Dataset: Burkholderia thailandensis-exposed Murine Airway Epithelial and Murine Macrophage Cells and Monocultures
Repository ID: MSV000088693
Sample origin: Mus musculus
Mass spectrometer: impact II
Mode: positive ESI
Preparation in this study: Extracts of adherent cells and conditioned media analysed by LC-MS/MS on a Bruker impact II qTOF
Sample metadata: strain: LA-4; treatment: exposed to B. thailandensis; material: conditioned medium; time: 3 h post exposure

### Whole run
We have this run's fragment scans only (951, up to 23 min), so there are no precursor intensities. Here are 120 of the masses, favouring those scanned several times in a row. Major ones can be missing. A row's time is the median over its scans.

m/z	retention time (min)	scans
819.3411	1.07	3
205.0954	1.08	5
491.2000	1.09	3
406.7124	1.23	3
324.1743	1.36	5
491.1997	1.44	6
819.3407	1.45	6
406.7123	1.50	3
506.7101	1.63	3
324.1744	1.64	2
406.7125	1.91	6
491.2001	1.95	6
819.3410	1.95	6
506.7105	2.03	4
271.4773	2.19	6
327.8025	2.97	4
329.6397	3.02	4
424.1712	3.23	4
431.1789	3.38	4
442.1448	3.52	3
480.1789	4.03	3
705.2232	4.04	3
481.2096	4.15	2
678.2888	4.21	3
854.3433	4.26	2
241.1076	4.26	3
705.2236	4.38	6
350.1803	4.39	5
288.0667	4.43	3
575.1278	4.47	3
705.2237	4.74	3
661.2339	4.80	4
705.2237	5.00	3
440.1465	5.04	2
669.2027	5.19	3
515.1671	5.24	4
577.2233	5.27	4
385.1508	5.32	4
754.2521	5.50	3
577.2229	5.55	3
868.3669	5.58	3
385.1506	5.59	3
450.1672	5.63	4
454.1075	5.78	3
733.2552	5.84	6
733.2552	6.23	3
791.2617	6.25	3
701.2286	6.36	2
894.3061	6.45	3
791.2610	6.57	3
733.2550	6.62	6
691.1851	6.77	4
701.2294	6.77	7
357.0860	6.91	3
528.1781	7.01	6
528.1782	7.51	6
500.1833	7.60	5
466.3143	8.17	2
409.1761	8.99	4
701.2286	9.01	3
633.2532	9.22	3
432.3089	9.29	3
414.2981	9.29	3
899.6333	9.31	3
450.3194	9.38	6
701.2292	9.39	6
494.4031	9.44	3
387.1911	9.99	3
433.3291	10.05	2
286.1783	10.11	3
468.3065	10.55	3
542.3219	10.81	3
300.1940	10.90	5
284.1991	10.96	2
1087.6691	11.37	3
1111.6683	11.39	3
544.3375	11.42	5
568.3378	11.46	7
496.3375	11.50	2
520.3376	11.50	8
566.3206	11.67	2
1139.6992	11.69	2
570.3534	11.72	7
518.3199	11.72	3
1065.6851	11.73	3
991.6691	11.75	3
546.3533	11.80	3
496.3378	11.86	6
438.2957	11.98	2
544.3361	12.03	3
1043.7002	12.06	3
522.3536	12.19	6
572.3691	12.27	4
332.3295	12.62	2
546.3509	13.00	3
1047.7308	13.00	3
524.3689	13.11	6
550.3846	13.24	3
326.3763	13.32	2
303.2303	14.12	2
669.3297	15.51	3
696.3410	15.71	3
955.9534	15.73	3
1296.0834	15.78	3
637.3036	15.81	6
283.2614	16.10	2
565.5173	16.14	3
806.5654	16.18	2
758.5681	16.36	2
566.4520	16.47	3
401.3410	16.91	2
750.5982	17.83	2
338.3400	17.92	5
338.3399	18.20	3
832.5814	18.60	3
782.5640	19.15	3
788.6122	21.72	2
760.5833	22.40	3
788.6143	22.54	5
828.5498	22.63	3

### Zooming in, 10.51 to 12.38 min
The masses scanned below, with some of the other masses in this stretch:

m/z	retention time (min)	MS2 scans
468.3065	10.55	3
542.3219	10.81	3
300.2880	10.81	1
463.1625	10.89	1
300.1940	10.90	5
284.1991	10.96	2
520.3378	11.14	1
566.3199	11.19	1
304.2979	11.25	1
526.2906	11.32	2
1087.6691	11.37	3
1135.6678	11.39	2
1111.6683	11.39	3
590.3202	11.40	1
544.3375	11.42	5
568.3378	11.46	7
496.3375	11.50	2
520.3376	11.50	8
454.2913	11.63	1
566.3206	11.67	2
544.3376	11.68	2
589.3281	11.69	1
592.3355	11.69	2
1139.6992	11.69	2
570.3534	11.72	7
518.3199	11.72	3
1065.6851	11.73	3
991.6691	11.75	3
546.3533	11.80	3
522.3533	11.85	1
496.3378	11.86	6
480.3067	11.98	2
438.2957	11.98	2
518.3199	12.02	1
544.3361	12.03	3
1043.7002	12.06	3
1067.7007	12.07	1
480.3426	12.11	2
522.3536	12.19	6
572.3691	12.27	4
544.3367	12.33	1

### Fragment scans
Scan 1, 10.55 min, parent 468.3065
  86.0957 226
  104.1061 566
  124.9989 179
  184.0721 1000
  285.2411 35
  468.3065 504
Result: lysophosphatidylcholine; LPC 14:0; C22H46NO7P; [M+H]+. The spectrum gives chain length, not branching or attachment site.
Peak assignments: 468.3065 C22H47NO7P+ (precursor) | 184.0721 C5H15NO4P+ | 124.9989 C2H6O4P+ | 104.1061 C5H14NO+ | 86.0957 C5H12N+

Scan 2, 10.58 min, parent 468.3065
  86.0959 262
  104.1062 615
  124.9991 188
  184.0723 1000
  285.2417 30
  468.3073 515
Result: [M+H]+ of LPC 14:0, C22H46NO7P (rule-based lipid annotation). Branching and the place of the chain on the backbone are not determined.
Peak assignments: 468.3073 C22H47NO7P+ (precursor) | 184.0723 C5H15NO4P+ | 124.9991 C2H6O4P+ | 104.1062 C5H14NO+ | 86.0959 C5H12N+

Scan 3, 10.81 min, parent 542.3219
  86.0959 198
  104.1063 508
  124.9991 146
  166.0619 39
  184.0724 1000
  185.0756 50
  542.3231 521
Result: lysophosphatidylcholine; LPC 20:5; C28H48NO7P; [M+H]+.
Peak assignments: 542.3231 C28H49NO7P+ (precursor) | 184.0724 C5H15NO4P+ | 124.9991 C2H6O4P+ | 104.1063 C5H14NO+ | 86.0959 C5H12N+

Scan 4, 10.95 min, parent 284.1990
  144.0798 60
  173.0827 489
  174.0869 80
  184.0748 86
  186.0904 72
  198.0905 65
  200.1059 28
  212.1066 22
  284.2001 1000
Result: [M+H]+ of C19H25NO; best candidate, uncertain: 3-methyl-2-[(E)-non-2-enyl]-1H-quinolin-4-one, CCCCCCC=CCc1[nH]c2ccccc2c(=O)c1C. Class: Quinolines and derivatives.
Structure candidates for C19H25NO [M+H]+, most likely first: 3-methyl-2-[(E)-non-2-enyl]-1H-quinolin-4-one, CCCCCCC=CCc1[nH]c2ccccc2c(=O)c1C, p=0.62 | 2-methyl-3-[(Z)-non-2-enyl]-1H-quinolin-4-one, CCCCCCC=CCc1c(C)[nH]c2ccccc2c1=O, p=0.06 | not listed, p=0.32
Peak assignments: 284.2001 C19H26NO+ (precursor) | 212.1066 C14H14NO+ loss of C5H12 | 200.1059 C13H14NO+ loss of C6H12 | 198.0905 C13H12NO+ loss of C6H14 | 186.0904 C12H12NO+ loss of C7H14 | 184.0748 C12H10NO+ loss of C7H16 | 173.0827 C11H11NO+• | 144.0798 C10H10N+ loss of C9H16O

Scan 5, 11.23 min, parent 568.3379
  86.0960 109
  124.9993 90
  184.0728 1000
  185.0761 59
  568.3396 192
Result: Probably LPC 22:6, C30H50NO7P, as [M+H]+.
Peak assignments: 568.3396 C30H51NO7P+ (precursor) | 184.0728 C5H15NO4P+ | 124.9993 C2H6O4P+ | 86.0960 C5H12N+

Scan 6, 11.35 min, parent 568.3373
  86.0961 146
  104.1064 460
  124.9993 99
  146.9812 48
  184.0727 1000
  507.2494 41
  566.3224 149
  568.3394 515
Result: Tentatively the lipid LPC 22:6 (C30H50NO7P, [M+H]+).
Peak assignments: 568.3394 C30H51NO7P+ (precursor) | 184.0727 C5H15NO4P+ | 124.9993 C2H6O4P+ | 104.1064 C5H14NO+ | 86.0961 C5H12N+

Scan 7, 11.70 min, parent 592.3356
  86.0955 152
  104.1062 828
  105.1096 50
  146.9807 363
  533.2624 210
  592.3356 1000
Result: Probably LPC 22:5, C30H52NO7P, as [M+Na]+.
Peak assignments: 592.3356 C30H52NNaO7P+ (precursor) | 533.2624 C27H43NaO7P+ loss of C3H9N | 146.9807 C2H5NaO4P+ | 104.1062 C5H14NO+ | 86.0955 C5H12N+

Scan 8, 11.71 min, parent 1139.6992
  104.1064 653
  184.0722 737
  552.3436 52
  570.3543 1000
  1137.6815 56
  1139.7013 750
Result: Elutes with scan 7, and the two masses fit one molecule, C30H52NO7P, as [M+Na]+ there and [2M+H]+ here. So this ion is probably C60H105N2O14P2+.
Peak assignments: 1139.7013 C60H105N2O14P2+ (precursor) | 184.0722 C5H15NO4P+ | 104.1064 C5H14NO+

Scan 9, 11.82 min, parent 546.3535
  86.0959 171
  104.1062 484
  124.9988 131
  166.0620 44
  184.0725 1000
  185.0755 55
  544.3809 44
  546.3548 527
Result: LPC 20:3, C28H52NO7P, [M+H]+; lysophosphatidylcholine by its class-specific fragments. Double-bond position and branching are not determined.
Peak assignments: 546.3548 C28H53NO7P+ (precursor) | 184.0725 C5H15NO4P+ | 166.0620 C5H13NO3P+ | 124.9988 C2H6O4P+ | 104.1062 C5H14NO+ | 86.0959 C5H12N+

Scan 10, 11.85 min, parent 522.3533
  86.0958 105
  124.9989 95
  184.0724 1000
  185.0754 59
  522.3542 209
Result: Lipid: LPC 18:1 (C26H52NO7P, [M+H]+). Double-bond position and branching are not determined.
Peak assignments: 522.3542 C26H53NO7P+ (precursor) | 184.0724 C5H15NO4P+ | 124.9989 C2H6O4P+ | 86.0958 C5H12N+

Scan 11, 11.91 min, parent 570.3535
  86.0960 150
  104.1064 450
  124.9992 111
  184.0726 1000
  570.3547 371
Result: This mass peaks at the same time as that of scan 7, and the two masses fit one molecule, C30H52NO7P, as [M+Na]+ there and [M+H]+ here. [M+H]+ of LPC 22:5, C30H52NO7P (rule-based lipid annotation). Double-bond position and branching are not determined.
Peak assignments: 570.3547 C30H53NO7P+ (precursor) | 184.0726 C5H15NO4P+ | 124.9992 C2H6O4P+ | 104.1064 C5H14NO+ | 86.0960 C5H12N+

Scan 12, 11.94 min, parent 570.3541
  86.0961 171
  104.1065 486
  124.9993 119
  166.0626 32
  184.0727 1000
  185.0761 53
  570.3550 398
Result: This mass peaks at the same time as that of scan 7, and the two masses fit one molecule, C30H52NO7P, as [M+Na]+ there and [M+H]+ here. lysophosphatidylcholine; LPC 22:5; C30H52NO7P; [M+H]+. Double-bond position and branching are not determined.
Peak assignments: 570.3550 C30H53NO7P+ (precursor) | 184.0727 C5H15NO4P+ | 124.9993 C2H6O4P+ | 104.1065 C5H14NO+ | 86.0961 C5H12N+

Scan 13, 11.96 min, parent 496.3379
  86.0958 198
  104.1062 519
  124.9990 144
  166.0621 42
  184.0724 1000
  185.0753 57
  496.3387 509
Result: LPC 16:0, C24H50NO7P, [M+H]+; lysophosphatidylcholine by its class-specific fragments.
Peak assignments: 496.3387 C24H51NO7P+ (precursor) | 184.0724 C5H15NO4P+ | 166.0621 C5H13NO3P+ | 124.9990 C2H6O4P+ | 104.1062 C5H14NO+ | 86.0958 C5H12N+

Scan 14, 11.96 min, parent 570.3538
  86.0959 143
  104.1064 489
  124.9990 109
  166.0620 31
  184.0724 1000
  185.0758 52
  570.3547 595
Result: This mass peaks at the same time as that of scan 7, and the two masses fit one molecule, C30H52NO7P, as [M+Na]+ there and [M+H]+ here. LPC 22:5, C30H52NO7P, [M+H]+; lysophosphatidylcholine by its class-specific fragments. Double-bond position and branching are not determined.
Peak assignments: 570.3547 C30H53NO7P+ (precursor) | 184.0724 C5H15NO4P+ | 124.9990 C2H6O4P+ | 104.1064 C5H14NO+ | 86.0959 C5H12N+

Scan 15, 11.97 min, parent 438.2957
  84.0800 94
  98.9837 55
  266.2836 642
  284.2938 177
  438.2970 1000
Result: C21H45NO6P+; most likely C21H44NO6P as [M+H]+. No structure assigned. Class: Glycerophospholipids.
Peak assignments: 438.2970 C21H45NO6P+ (precursor) | 284.2938 C18H38NO+ loss of C3H7O5P | 266.2836 C18H36N+ loss of C3H9O6P | 98.9837 H4O4P+ | 84.0800 C5H10N+

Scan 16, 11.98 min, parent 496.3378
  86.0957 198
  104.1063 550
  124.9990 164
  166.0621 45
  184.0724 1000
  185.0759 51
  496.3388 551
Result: lysophosphatidylcholine; LPC 16:0; C24H50NO7P; [M+H]+. The spectrum gives chain length, not branching or attachment site.
Peak assignments: 496.3388 C24H51NO7P+ (precursor) | 184.0724 C5H15NO4P+ | 166.0621 C5H13NO3P+ | 124.9990 C2H6O4P+ | 104.1063 C5H14NO+ | 86.0957 C5H12N+

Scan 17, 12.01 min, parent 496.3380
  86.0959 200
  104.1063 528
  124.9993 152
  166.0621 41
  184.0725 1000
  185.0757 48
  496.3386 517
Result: LPC 16:0, C24H50NO7P, [M+H]+; lysophosphatidylcholine by its class-specific fragments. Branching and the place of the chain on the backbone are not determined.
Peak assignments: 496.3386 C24H51NO7P+ (precursor) | 184.0725 C5H15NO4P+ | 166.0621 C5H13NO3P+ | 124.9993 C2H6O4P+ | 104.1063 C5H14NO+ | 86.0959 C5H12N+

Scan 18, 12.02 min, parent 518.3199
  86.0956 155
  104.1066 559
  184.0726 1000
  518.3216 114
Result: Composition C24H50NNaO7P+; not identified further. Class: Glycerophospholipids. Another ion of the same compound would help confirm this.
Peak assignments: 518.3216 C24H50NNaO7P+ (precursor) | 104.1066 C5H14NO+ | 86.0956 C5H12N+

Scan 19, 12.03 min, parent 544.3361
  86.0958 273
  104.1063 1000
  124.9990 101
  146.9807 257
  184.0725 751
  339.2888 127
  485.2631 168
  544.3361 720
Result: Lipid LPC 18:1 (C26H52NO7P, [M+Na]+); chains and positions are not fixed. Another ion of the same compound would help confirm this.
Peak assignments: 544.3361 C26H52NNaO7P+ (precursor) | 146.9807 C2H5NaO4P+ | 104.1063 C5H14NO+ | 86.0958 C5H12N+

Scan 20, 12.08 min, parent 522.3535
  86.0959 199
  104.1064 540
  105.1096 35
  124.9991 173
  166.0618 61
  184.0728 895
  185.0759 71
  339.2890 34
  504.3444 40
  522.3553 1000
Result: LPC 18:1, C26H52NO7P, [M+H]+; lysophosphatidylcholine by its class-specific fragments.
Peak assignments: 522.3553 C26H53NO7P+ (precursor) | 184.0728 C5H15NO4P+ | 166.0618 C5H13NO3P+ | 124.9991 C2H6O4P+ | 104.1064 C5H14NO+ | 86.0959 C5H12N+

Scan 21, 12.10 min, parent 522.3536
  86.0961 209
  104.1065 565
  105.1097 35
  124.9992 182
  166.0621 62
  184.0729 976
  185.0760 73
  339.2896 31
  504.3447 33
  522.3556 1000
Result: Level 3: LPC 18:1 | C26H52NO7P | [M+H]+. The chain is known only by its carbons and double bonds.
Peak assignments: 522.3556 C26H53NO7P+ (precursor) | 184.0729 C5H15NO4P+ | 166.0621 C5H13NO3P+ | 124.9992 C2H6O4P+ | 104.1065 C5H14NO+ | 86.0961 C5H12N+

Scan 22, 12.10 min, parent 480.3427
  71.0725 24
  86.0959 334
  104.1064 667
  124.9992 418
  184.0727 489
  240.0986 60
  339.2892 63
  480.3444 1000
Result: C24H51NO6P+; most likely C24H50NO6P as [M+H]+. No structure assigned. Class: Glycerophospholipids.
Peak assignments: 480.3444 C24H51NO6P+ (precursor) | 240.0986 C8H19NO5P+ | 184.0727 C5H15NO4P+ | 124.9992 C2H6O4P+ | 104.1064 C5H14NO+ | 86.0959 C5H12N+

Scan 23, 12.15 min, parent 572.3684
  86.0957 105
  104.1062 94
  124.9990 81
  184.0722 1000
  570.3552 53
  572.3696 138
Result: lysophosphatidylcholine; LPC 22:4; C30H54NO7P; [M+H]+.
Peak assignments: 572.3696 C30H55NO7P+ (precursor) | 184.0722 C5H15NO4P+ | 124.9990 C2H6O4P+ | 104.1062 C5H14NO+ | 86.0957 C5H12N+

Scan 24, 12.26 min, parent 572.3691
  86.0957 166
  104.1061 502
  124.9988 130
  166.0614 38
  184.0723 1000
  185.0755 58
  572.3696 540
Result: LPC 22:4, C30H54NO7P, [M+H]+; lysophosphatidylcholine by its class-specific fragments.
Peak assignments: 572.3696 C30H55NO7P+ (precursor) | 184.0723 C5H15NO4P+ | 124.9988 C2H6O4P+ | 104.1061 C5H14NO+ | 86.0957 C5H12N+

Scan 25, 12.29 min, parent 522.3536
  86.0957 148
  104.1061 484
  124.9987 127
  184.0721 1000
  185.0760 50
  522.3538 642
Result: [M+H]+ of LPC 18:1, C26H52NO7P (rule-based lipid annotation). Double-bond position and branching are not determined.
Peak assignments: 522.3538 C26H53NO7P+ (precursor) | 184.0721 C5H15NO4P+ | 124.9987 C2H6O4P+ | 104.1061 C5H14NO+ | 86.0957 C5H12N+

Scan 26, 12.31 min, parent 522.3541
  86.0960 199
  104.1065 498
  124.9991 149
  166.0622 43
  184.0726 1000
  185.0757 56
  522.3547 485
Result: Fragments are those of a lysophosphatidylcholine. Mass fits LPC 18:1, C26H52NO7P, as [M+H]+.
Peak assignments: 522.3547 C26H53NO7P+ (precursor) | 184.0726 C5H15NO4P+ | 166.0622 C5H13NO3P+ | 124.9991 C2H6O4P+ | 104.1065 C5H14NO+ | 86.0960 C5H12N+

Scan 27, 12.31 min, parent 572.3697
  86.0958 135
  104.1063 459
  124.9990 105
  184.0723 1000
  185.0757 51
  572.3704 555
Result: Lipid: LPC 22:4 (C30H54NO7P, [M+H]+). The chain is known only by its carbons and double bonds.
Peak assignments: 572.3704 C30H55NO7P+ (precursor) | 184.0723 C5H15NO4P+ | 124.9990 C2H6O4P+ | 104.1063 C5H14NO+ | 86.0958 C5H12N+

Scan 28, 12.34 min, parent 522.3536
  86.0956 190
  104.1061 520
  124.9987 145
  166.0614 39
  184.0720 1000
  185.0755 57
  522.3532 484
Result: Fragments are those of a lysophosphatidylcholine. Mass fits LPC 18:1, C26H52NO7P, as [M+H]+.
Peak assignments: 522.3532 C26H53NO7P+ (precursor) | 184.0720 C5H15NO4P+ | 124.9987 C2H6O4P+ | 104.1061 C5H14NO+ | 86.0956 C5H12N+

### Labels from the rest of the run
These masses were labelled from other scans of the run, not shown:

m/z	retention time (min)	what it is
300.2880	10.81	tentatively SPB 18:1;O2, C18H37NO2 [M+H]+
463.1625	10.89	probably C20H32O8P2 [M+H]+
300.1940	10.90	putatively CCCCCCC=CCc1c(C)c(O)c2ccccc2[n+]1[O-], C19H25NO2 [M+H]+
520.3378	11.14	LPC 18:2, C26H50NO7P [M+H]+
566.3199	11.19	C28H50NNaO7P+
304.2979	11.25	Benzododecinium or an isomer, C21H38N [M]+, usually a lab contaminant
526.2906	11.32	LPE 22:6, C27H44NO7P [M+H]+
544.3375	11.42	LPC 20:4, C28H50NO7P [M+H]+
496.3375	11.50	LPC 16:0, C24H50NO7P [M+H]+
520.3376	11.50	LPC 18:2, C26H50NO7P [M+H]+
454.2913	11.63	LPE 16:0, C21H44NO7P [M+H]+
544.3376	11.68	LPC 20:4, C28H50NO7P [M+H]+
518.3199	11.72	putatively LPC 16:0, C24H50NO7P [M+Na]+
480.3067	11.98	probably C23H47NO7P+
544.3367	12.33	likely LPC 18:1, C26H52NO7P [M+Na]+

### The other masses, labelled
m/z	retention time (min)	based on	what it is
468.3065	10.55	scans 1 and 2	LPC 14:0, C22H46NO7P [M+H]+
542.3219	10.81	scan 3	LPC 20:5, C28H48NO7P [M+H]+
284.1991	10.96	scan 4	tentatively 3-methyl-2-[(E)-non-2-enyl]-1H-quinolin-4-one, C19H25NO [M+H]+
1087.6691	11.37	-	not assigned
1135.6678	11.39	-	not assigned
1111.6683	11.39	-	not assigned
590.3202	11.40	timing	probably [M+Na]+ of the molecule that gives 568.3378 (likely LPC 22:6)
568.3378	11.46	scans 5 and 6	likely LPC 22:6, C30H50NO7P [M+H]+
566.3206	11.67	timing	probably [M+Na]+ of the molecule that gives 544.3376 (LPC 20:4)
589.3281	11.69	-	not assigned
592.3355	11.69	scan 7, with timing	probably [M+Na]+ of the molecule that gives 570.3534 (LPC 22:5)
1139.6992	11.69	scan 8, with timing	probably [2M+H]+ of the molecule that gives 570.3534 (LPC 22:5)
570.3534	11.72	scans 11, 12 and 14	LPC 22:5, C30H52NO7P [M+H]+
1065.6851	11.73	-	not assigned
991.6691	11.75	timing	probably [2M+H]+ of the molecule that gives 518.3199 (putatively LPC 16:0)
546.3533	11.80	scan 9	LPC 20:3, C28H52NO7P [M+H]+
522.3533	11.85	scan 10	LPC 18:1, C26H52NO7P [M+H]+
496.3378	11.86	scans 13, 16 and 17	LPC 16:0, C24H50NO7P [M+H]+
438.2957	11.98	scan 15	probably C21H44NO6P [M+H]+
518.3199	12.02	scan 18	probably C24H50NNaO7P+
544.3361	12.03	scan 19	likely LPC 18:1, C26H52NO7P [M+Na]+
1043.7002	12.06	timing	probably [2M+H]+ of the molecule that gives 544.3361 (likely LPC 18:1)
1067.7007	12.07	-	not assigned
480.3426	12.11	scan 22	probably C24H50NO6P [M+H]+
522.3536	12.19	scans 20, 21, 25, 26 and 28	LPC 18:1, C26H52NO7P [M+H]+
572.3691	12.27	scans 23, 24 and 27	LPC 22:4, C30H54NO7P [M+H]+

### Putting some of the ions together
- At 11.46 min, 2 masses probably come from one molecule, likely LPC 22:6 (C30H50NO7P): 568.3378 [M+H]+ and 590.3202 [M+Na]+.
- At 11.68 min, 2 masses probably come from one molecule, LPC 20:4 (C28H50NO7P): 544.3376 [M+H]+ and 566.3206 [M+Na]+.
- At 11.72 min, 3 masses probably come from one molecule, LPC 22:5 (C30H52NO7P): 570.3534 [M+H]+, 592.3355 [M+Na]+ and 1139.6992 [2M+H]+.
- At 11.72 min, 2 masses probably come from one molecule, putatively LPC 16:0 (C24H50NO7P): 518.3199 [M+Na]+ and 991.6691 [2M+H]+.
- At 12.03 min, 2 masses probably come from one molecule, likely LPC 18:1 (C26H52NO7P): 544.3361 [M+Na]+ and 1043.7002 [2M+H]+.